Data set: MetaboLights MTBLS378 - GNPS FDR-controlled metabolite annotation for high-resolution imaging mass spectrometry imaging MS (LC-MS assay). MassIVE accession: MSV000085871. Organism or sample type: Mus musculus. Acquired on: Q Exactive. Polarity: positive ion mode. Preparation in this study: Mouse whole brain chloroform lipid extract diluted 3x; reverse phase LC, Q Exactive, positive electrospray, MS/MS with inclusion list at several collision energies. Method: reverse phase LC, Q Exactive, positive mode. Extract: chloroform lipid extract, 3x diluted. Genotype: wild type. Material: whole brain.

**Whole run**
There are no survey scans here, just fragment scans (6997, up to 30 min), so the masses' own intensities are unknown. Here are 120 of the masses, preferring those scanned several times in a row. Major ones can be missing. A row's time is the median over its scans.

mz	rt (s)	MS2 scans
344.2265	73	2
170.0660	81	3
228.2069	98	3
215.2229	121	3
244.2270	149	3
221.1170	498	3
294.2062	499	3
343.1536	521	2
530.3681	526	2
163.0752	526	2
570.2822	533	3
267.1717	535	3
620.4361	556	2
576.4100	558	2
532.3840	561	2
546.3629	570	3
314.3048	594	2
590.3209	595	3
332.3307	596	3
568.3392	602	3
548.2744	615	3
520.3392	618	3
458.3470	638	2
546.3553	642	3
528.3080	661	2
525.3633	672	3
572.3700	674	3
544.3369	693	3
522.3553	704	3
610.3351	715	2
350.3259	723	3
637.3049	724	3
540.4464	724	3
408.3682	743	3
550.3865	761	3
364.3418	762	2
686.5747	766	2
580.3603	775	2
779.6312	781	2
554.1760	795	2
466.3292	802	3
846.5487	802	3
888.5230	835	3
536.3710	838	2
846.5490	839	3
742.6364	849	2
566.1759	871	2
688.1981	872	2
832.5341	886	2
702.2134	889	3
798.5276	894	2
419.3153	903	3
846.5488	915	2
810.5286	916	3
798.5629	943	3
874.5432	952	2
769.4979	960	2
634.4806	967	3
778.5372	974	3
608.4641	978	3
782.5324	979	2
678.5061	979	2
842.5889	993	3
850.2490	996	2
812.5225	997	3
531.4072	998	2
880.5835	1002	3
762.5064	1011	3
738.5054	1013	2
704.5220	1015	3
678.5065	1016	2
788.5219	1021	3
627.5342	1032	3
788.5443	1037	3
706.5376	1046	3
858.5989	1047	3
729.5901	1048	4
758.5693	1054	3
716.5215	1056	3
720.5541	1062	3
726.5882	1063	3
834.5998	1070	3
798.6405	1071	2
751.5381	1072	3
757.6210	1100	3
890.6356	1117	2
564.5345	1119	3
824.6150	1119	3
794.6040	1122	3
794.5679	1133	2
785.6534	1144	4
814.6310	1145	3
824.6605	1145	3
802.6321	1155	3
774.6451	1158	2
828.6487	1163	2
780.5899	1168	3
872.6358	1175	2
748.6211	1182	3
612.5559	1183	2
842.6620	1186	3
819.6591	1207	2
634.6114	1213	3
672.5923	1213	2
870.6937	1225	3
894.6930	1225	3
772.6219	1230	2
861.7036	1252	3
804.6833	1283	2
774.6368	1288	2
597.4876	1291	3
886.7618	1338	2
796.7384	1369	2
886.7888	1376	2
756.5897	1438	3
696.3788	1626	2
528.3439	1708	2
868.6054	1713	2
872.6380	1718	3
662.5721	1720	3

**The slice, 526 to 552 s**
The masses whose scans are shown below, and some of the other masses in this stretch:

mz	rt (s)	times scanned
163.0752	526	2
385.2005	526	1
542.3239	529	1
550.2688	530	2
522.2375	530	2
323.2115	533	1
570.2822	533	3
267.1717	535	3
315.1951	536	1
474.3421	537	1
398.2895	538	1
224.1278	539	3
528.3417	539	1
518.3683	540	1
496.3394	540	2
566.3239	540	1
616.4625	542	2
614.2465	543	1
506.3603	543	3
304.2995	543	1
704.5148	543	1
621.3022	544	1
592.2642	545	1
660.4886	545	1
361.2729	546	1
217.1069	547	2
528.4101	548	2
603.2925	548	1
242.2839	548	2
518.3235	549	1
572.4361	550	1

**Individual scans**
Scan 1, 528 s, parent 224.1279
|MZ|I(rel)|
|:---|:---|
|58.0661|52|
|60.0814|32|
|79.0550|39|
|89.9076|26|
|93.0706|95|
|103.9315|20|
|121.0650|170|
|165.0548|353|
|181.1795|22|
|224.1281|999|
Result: Ion formula C12H18NO3+; adduct and structure open.
Peaks:
  224.1281: C12H18NO3+ precursor
  165.0548: C9H9O3+ loss of C3H9N
  121.0650: C8H9O+
  93.0706: C7H9+
  79.0550: C6H7+
  60.0814: C3H10N+
  58.0661: C3H8N+

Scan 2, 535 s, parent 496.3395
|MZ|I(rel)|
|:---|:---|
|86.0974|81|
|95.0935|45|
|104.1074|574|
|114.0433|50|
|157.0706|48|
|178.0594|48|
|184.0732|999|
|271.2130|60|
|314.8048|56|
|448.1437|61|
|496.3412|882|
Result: [M+H]+ of LPC 16:0, C24H50NO7P (rule-based lipid annotation).
Peaks:
  496.3412: C24H51NO7P+ precursor
  104.1074: C5H14NO+
  86.0974: C5H12N+

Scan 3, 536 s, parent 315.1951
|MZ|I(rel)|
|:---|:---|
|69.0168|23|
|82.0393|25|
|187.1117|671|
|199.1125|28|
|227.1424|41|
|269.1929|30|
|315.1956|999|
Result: [M+H]+ of C20H26O3; best candidate, uncertain: CC(C)c1ccc2c(c1)C(=O)CC1C(C)(C(=O)O)CCCC21C. Class: Prenol lipids.
Peaks:
  315.1956: C20H27O3+ precursor
  199.1125: C14H15O+
  187.1117: C13H15O+
Chance of each structure for C20H26O3 [M+H]+:
  0.66 CC(C)c1ccc2c(c1)C(=O)CC1C(C)(C(=O)O)CCCC21C
  0.06 CC(C)c1ccc2c(c1)C(=O)CC1C(C)(C)CCCC21C(=O)O
  0.05 CC(C)c1ccc2c(c1)C(=O)CC1C(C)(OC=O)CCCC21C
  0.04 CC(C)c1ccc2c(c1)CC(=O)C1C(C)(C(=O)O)CCCC21C
  0.04 CC(C)c1ccc2c(c1)C(=O)CC1(C)C(C(=O)O)CCCC21C
  0.15 something else

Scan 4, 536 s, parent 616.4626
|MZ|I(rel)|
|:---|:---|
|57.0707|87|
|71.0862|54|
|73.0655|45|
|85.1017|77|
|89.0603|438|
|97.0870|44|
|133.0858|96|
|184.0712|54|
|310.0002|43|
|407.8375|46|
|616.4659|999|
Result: Likely formula C30H62O11 ([M+NH4]+, ion C30H66NO11+). Class: Organooxygen compounds.
Peaks:
  616.4659: C30H66NO11+ precursor
  133.0858: C6H13O3+
  89.0603: C4H9O2+
  85.1017: C6H13+
  73.0655: C4H9O+
  71.0862: C5H11+
  57.0707: C4H9+
Chance of each structure for C30H62O11 [M+NH4]+:
  0.46 CCCCCCCCCCOCCOCCOCCOCCOCCOCCOCCOCCOCCOCCO
  0.54 something else

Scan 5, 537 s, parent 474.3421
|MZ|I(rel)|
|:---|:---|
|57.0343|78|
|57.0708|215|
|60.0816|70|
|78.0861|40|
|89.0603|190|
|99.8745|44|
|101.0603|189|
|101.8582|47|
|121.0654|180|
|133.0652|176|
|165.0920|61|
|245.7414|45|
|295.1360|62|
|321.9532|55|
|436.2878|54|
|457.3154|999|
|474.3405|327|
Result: By mass alone: 165.0920 C10H13O2+, 121.0654 C8H9O+, 101.0603 C5H9O2+, 89.0603 C4H9O2+, 60.0816 C3H10N+, 57.0708 C4H9+, 57.0343 C3H5O+. No confident formula. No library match.

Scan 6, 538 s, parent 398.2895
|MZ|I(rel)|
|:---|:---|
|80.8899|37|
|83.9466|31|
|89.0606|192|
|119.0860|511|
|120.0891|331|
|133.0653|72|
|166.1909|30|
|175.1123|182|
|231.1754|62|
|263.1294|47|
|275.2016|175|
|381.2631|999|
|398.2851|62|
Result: Ion formula probably C22H40NO5+.

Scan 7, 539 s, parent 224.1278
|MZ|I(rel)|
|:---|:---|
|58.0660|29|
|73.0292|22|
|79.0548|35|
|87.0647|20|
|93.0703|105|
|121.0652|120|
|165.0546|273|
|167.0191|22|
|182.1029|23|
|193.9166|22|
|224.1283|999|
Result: Ion formula C12H18NO3+; adduct and structure open.
Peaks:
  224.1283: C12H18NO3+ precursor
  165.0546: C9H9O3+ loss of C3H9N
  121.0652: C8H9O+
  93.0703: C7H9+
  79.0548: C6H7+
  73.0292: C3H5O2+
  58.0660: C3H8N+

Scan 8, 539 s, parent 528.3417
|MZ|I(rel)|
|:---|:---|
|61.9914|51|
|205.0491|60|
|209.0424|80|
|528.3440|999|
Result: Ion formula C26H52NNaO6P+; adduct and structure open. Class: Sphingolipids. Another ion of the same compound would help confirm this.

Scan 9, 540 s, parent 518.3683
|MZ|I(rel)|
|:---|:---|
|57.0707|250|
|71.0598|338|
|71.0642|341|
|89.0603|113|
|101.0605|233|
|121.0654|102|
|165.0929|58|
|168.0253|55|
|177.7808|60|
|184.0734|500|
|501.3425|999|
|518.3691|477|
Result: Neutral losses: NH3 to 501.3425. By mass alone: 121.0654 C8H9O+, 101.0605 C5H9O2+, 89.0603 C4H9O2+, 57.0707 C4H9+. No confident formula. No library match.

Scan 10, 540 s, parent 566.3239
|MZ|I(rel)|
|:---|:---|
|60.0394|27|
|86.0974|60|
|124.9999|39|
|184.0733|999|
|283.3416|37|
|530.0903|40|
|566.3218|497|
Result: Ion formula probably C30H49NO7P+.
Peaks:
  566.3218: C30H49NO7P+ precursor
  86.0974: C5H12N+

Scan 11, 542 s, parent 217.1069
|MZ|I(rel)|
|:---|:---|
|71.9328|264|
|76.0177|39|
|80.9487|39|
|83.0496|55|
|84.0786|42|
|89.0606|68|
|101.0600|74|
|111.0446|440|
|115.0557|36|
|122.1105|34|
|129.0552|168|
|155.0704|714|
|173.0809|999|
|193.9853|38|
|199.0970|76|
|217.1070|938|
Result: Ion formula C10H17O5+; adduct and structure open.
Peaks:
  217.1070: C10H17O5+ precursor
  199.0970: C10H15O4+ loss of H2O
  173.0809: C8H13O4+ loss of C2H4O
  155.0704: C8H11O3+ loss of C2H6O2
  129.0552: C6H9O3+ loss of C4H8O2
  111.0446: C6H7O2+
  101.0600: C5H9O2+
  89.0606: C4H9O2+
  83.0496: C5H7O+

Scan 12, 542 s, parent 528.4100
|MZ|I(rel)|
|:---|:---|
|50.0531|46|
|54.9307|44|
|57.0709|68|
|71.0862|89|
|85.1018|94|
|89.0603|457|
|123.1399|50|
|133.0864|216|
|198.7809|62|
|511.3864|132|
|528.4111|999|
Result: Tentatively CCCCCCCCCCOCCOCCOCCOCCOCCOCCOCCOCCO or a related isomer (C26H54O9, [M+NH4]+).
Peaks:
  528.4111: C26H58NO9+ precursor
  511.3864: C26H55O9+ loss of NH3
  133.0864: C6H13O3+
  89.0603: C4H9O2+
  85.1018: C6H13+
  71.0862: C5H11+
  57.0709: C4H9+

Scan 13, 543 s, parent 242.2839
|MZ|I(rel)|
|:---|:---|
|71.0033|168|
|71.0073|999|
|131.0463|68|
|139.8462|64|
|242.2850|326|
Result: Ion formula C16H36N+; adduct and structure open. Some main peaks are unassigned, so the spectrum may be mixed.

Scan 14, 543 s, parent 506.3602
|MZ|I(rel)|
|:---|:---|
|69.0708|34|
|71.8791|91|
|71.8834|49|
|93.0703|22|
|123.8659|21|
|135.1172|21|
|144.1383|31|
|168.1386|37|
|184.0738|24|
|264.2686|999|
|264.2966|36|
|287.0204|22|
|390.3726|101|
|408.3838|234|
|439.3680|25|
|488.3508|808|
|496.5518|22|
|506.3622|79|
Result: Likely the lipid CerP 26:1;O2 (C26H52NO6P, [M+H]+).
Peaks:
  506.3622: C26H53NO6P+ precursor
  488.3508: C26H51NO5P+ loss of H2O
  408.3838: C26H50NO2+ loss of H3PO4
  264.2686: C18H34N+

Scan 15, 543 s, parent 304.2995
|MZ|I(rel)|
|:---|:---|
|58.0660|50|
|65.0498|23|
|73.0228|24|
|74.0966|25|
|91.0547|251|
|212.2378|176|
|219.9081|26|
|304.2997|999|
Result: Ion formula C21H38N+; adduct and structure open.
Peaks:
  304.2997: C21H38N+ precursor
  212.2378: C14H30N+ loss of C7H8
  91.0547: C7H7+
  74.0966: C4H12N+
  58.0660: C3H8N+

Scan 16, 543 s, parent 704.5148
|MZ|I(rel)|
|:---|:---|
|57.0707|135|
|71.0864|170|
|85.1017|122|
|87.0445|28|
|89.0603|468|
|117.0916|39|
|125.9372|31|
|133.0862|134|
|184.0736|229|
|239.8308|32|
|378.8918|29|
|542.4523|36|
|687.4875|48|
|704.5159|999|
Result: By mass alone: 133.0862 C6H13O3+, 117.0916 C6H13O2+, 89.0603 C4H9O2+, 87.0445 C4H7O2+, 85.1017 C6H13+, 71.0864 C5H11+, 57.0707 C4H9+. No confident formula. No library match.

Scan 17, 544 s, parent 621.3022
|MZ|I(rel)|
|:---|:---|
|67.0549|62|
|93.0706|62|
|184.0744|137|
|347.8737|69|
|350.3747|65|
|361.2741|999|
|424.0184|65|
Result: Tentatively the lipid LPI 20:4 (C29H49O12P, [M+H]+).
Peaks:
  361.2741: C23H37O3+
  93.0706: C7H9+
  67.0549: C5H7+

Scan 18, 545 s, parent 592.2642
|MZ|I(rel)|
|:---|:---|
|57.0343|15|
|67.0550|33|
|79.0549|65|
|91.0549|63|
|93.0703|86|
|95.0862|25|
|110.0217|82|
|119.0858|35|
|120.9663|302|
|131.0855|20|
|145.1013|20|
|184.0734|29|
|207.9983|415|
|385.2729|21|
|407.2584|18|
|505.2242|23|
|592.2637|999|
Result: Tentatively the lipid LPS 22:6 (C28H44NO9P, [M+Na]+).
Peaks:
  592.2637: C28H44NNaO9P+ precursor
  207.9983: C3H8NNaO6P+
  145.1013: C11H13+
  131.0855: C10H11+
  119.0858: C9H11+
  110.0217: C3H5NNaO2+
  95.0862: C7H11+
  93.0703: C7H9+
  91.0549: C7H7+
  79.0549: C6H7+
  67.0550: C5H7+

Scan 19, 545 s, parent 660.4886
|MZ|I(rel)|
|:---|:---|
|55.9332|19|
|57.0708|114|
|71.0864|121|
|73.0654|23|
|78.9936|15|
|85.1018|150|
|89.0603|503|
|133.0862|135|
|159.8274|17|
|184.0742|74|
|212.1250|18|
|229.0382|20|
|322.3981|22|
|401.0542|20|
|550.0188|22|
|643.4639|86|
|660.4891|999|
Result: Tentatively CCCCCCCCCCOCCOCCOCCOCCOCCOCCOCCOCCOCCOCCOCCO or a related isomer (C32H66O12, [M+NH4]+). Class: Organooxygen compounds.
Peaks:
  660.4891: C32H70NO12+ precursor
  643.4639: C32H67O12+ loss of NH3
  133.0862: C6H13O3+
  89.0603: C4H9O2+
  85.1018: C6H13+
  73.0654: C4H9O+
  71.0864: C5H11+
  57.0708: C4H9+

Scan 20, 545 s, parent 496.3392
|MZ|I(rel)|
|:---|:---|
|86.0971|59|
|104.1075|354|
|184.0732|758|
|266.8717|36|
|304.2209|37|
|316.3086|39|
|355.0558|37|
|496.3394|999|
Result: lysophosphatidylcholine; LPC 16:0; C24H50NO7P; [M+H]+.
Peaks:
  496.3394: C24H51NO7P+ precursor
  104.1075: C5H14NO+
  86.0971: C5H12N+

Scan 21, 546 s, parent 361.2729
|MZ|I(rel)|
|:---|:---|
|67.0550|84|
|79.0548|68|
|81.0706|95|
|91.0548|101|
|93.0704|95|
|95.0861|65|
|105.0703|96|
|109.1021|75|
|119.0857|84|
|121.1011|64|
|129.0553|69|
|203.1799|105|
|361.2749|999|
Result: Ion formula C23H37O3+; adduct and structure open. Class: Fatty Acyls.
Peaks:
  361.2749: C23H37O3+ precursor
  203.1799: C15H23+
  129.0553: C6H9O3+
  121.1011: C9H13+
  119.0857: C9H11+
  109.1021: C8H13+
  105.0703: C8H9+
  95.0861: C7H11+
  93.0704: C7H9+
  91.0548: C7H7+
  81.0706: C6H9+
  79.0548: C6H7+
  67.0550: C5H7+

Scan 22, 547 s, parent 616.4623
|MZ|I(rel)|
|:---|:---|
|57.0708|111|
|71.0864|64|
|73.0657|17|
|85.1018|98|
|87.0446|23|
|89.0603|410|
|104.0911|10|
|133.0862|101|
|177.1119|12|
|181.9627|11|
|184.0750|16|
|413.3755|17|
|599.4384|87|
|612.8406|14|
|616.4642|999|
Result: Likely formula C30H62O11 ([M+NH4]+, ion C30H66NO11+).
Peaks:
  616.4642: C30H66NO11+ precursor
  599.4384: C30H63O11+ loss of NH3
  133.0862: C6H13O3+
  89.0603: C4H9O2+
  87.0446: C4H7O2+
  85.1018: C6H13+
  73.0657: C4H9O+
  71.0864: C5H11+
  57.0708: C4H9+
Chance of each structure for C30H62O11 [M+NH4]+:
  0.46 CCCCCCCCCCOCCOCCOCCOCCOCCOCCOCCOCCOCCOCCO
  0.54 something else

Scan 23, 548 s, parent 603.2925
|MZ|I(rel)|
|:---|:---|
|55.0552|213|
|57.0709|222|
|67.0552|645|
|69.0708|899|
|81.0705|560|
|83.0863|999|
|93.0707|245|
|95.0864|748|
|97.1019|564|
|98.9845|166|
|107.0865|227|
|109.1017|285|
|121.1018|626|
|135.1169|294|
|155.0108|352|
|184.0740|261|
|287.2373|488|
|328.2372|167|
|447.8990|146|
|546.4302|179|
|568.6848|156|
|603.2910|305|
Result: By mass alone: 135.1169 C10H15+, 121.1018 C9H13+, 109.1017 C8H13+, 107.0865 C8H11+, 97.1019 C7H13+, 95.0864 C7H11+, 93.0707 C7H9+, 83.0863 C6H11+, 81.0705 C6H9+, 69.0708 C5H9+. Candidate ion formulas, none certain: C29H48O11P+ 0.44; C34H44NaO8+ 0.20. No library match.

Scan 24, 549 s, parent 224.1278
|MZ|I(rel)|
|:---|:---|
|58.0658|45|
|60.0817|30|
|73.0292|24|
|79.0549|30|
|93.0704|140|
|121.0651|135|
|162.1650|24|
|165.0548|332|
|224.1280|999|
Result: Ion formula C12H18NO3+; adduct and structure open.
Peaks:
  224.1280: C12H18NO3+ precursor
  165.0548: C9H9O3+ loss of C3H9N
  121.0651: C8H9O+
  93.0704: C7H9+
  79.0549: C6H7+
  73.0292: C3H5O2+
  60.0817: C3H10N+
  58.0658: C3H8N+

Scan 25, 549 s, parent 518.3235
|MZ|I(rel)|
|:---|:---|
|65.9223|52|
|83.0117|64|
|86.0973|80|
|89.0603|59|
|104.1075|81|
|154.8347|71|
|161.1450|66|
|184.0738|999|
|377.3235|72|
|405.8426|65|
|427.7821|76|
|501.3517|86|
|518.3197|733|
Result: LPC 18:3, C26H48NO7P, [M+H]+; lysophosphatidylcholine by its class-specific fragments.
Peaks:
  104.1075: C5H14NO+
  86.0973: C5H12N+

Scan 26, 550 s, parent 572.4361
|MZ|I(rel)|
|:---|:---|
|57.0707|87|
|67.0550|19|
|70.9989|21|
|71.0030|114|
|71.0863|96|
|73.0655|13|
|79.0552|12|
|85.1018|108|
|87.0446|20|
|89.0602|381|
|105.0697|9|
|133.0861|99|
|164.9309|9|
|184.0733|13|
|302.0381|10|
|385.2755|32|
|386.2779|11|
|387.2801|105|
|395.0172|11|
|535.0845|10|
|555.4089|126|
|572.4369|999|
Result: Likely formula C28H58O10 ([M+NH4]+, ion C28H62NO10+).
Peaks:
  572.4369: C28H62NO10+ precursor
  133.0861: C6H13O3+
  89.0602: C4H9O2+
  87.0446: C4H7O2+
  85.1018: C6H13+
  71.0863: C5H11+
  67.0550: C5H7+
  57.0707: C4H9+
Chance of each structure for C28H58O10 [M+NH4]+:
  0.48 CCCCCCCCCCOCCOCCOCCOCCOCCOCCOCCOCCOCCO
  0.52 something else

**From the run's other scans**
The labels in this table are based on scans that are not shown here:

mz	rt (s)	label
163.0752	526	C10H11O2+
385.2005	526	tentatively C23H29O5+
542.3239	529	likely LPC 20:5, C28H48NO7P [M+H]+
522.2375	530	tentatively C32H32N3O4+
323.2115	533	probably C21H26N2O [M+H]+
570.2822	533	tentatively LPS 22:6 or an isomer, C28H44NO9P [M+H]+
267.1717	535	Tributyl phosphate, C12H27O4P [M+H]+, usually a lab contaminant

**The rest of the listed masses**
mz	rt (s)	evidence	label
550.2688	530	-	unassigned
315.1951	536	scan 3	tentatively CC(C)c1ccc2c(c1)C(=O)CC1C(C)(C(=O)O)CCCC21C, C20H26O3 [M+H]+
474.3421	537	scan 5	unassigned
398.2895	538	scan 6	tentatively C22H40NO5+
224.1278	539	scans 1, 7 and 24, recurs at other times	C12H18NO3+ (perhaps background, or a peak's tail)
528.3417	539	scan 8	probably C26H52NNaO6P+
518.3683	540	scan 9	unassigned
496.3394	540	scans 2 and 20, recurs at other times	LPC 16:0, C24H50NO7P [M+H]+ (perhaps background, or a peak's tail)
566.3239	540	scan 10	tentatively C30H49NO7P+
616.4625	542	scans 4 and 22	probably C30H62O11 [M+NH4]+
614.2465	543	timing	probably [M+2Na-H]+ of the molecule that gives 592.2642 (tentatively LPS 22:6)
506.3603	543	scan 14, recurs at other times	likely CerP 26:1;O2, C26H52NO6P [M+H]+, often an added standard (perhaps background, or a peak's tail)
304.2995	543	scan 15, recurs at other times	C21H38N+ (perhaps background, or a peak's tail)
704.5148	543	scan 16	unassigned
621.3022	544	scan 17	tentatively LPI 20:4, C29H49O12P [M+H]+
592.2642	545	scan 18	tentatively LPS 22:6, C28H44NO9P [M+Na]+
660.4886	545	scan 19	tentatively CCCCCCCCCCOCCOCCOCCOCCOCCOCCOCCOCCOCCOCCOCCO or an isomer, C32H66O12 [M+NH4]+, usually a lab contaminant
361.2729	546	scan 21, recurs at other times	C23H37O3+ (perhaps background, or a peak's tail)
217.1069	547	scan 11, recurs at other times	C10H17O5+ (perhaps background, or a peak's tail)
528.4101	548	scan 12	tentatively CCCCCCCCCCOCCOCCOCCOCCOCCOCCOCCOCCO or an isomer, C26H54O9 [M+NH4]+, usually a lab contaminant
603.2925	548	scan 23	unassigned
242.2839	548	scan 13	probably C16H36N+ (the spectrum may be mixed)
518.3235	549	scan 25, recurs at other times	LPC 18:3, C26H48NO7P [M+H]+ (perhaps background, or a peak's tail)
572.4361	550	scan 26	probably C28H58O10 [M+NH4]+

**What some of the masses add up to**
- At 545 s, 2 masses probably come from one molecule, tentatively LPS 22:6 (C28H44NO9P): 592.2642 [M+Na]+ and 614.2465 [M+2Na-H]+.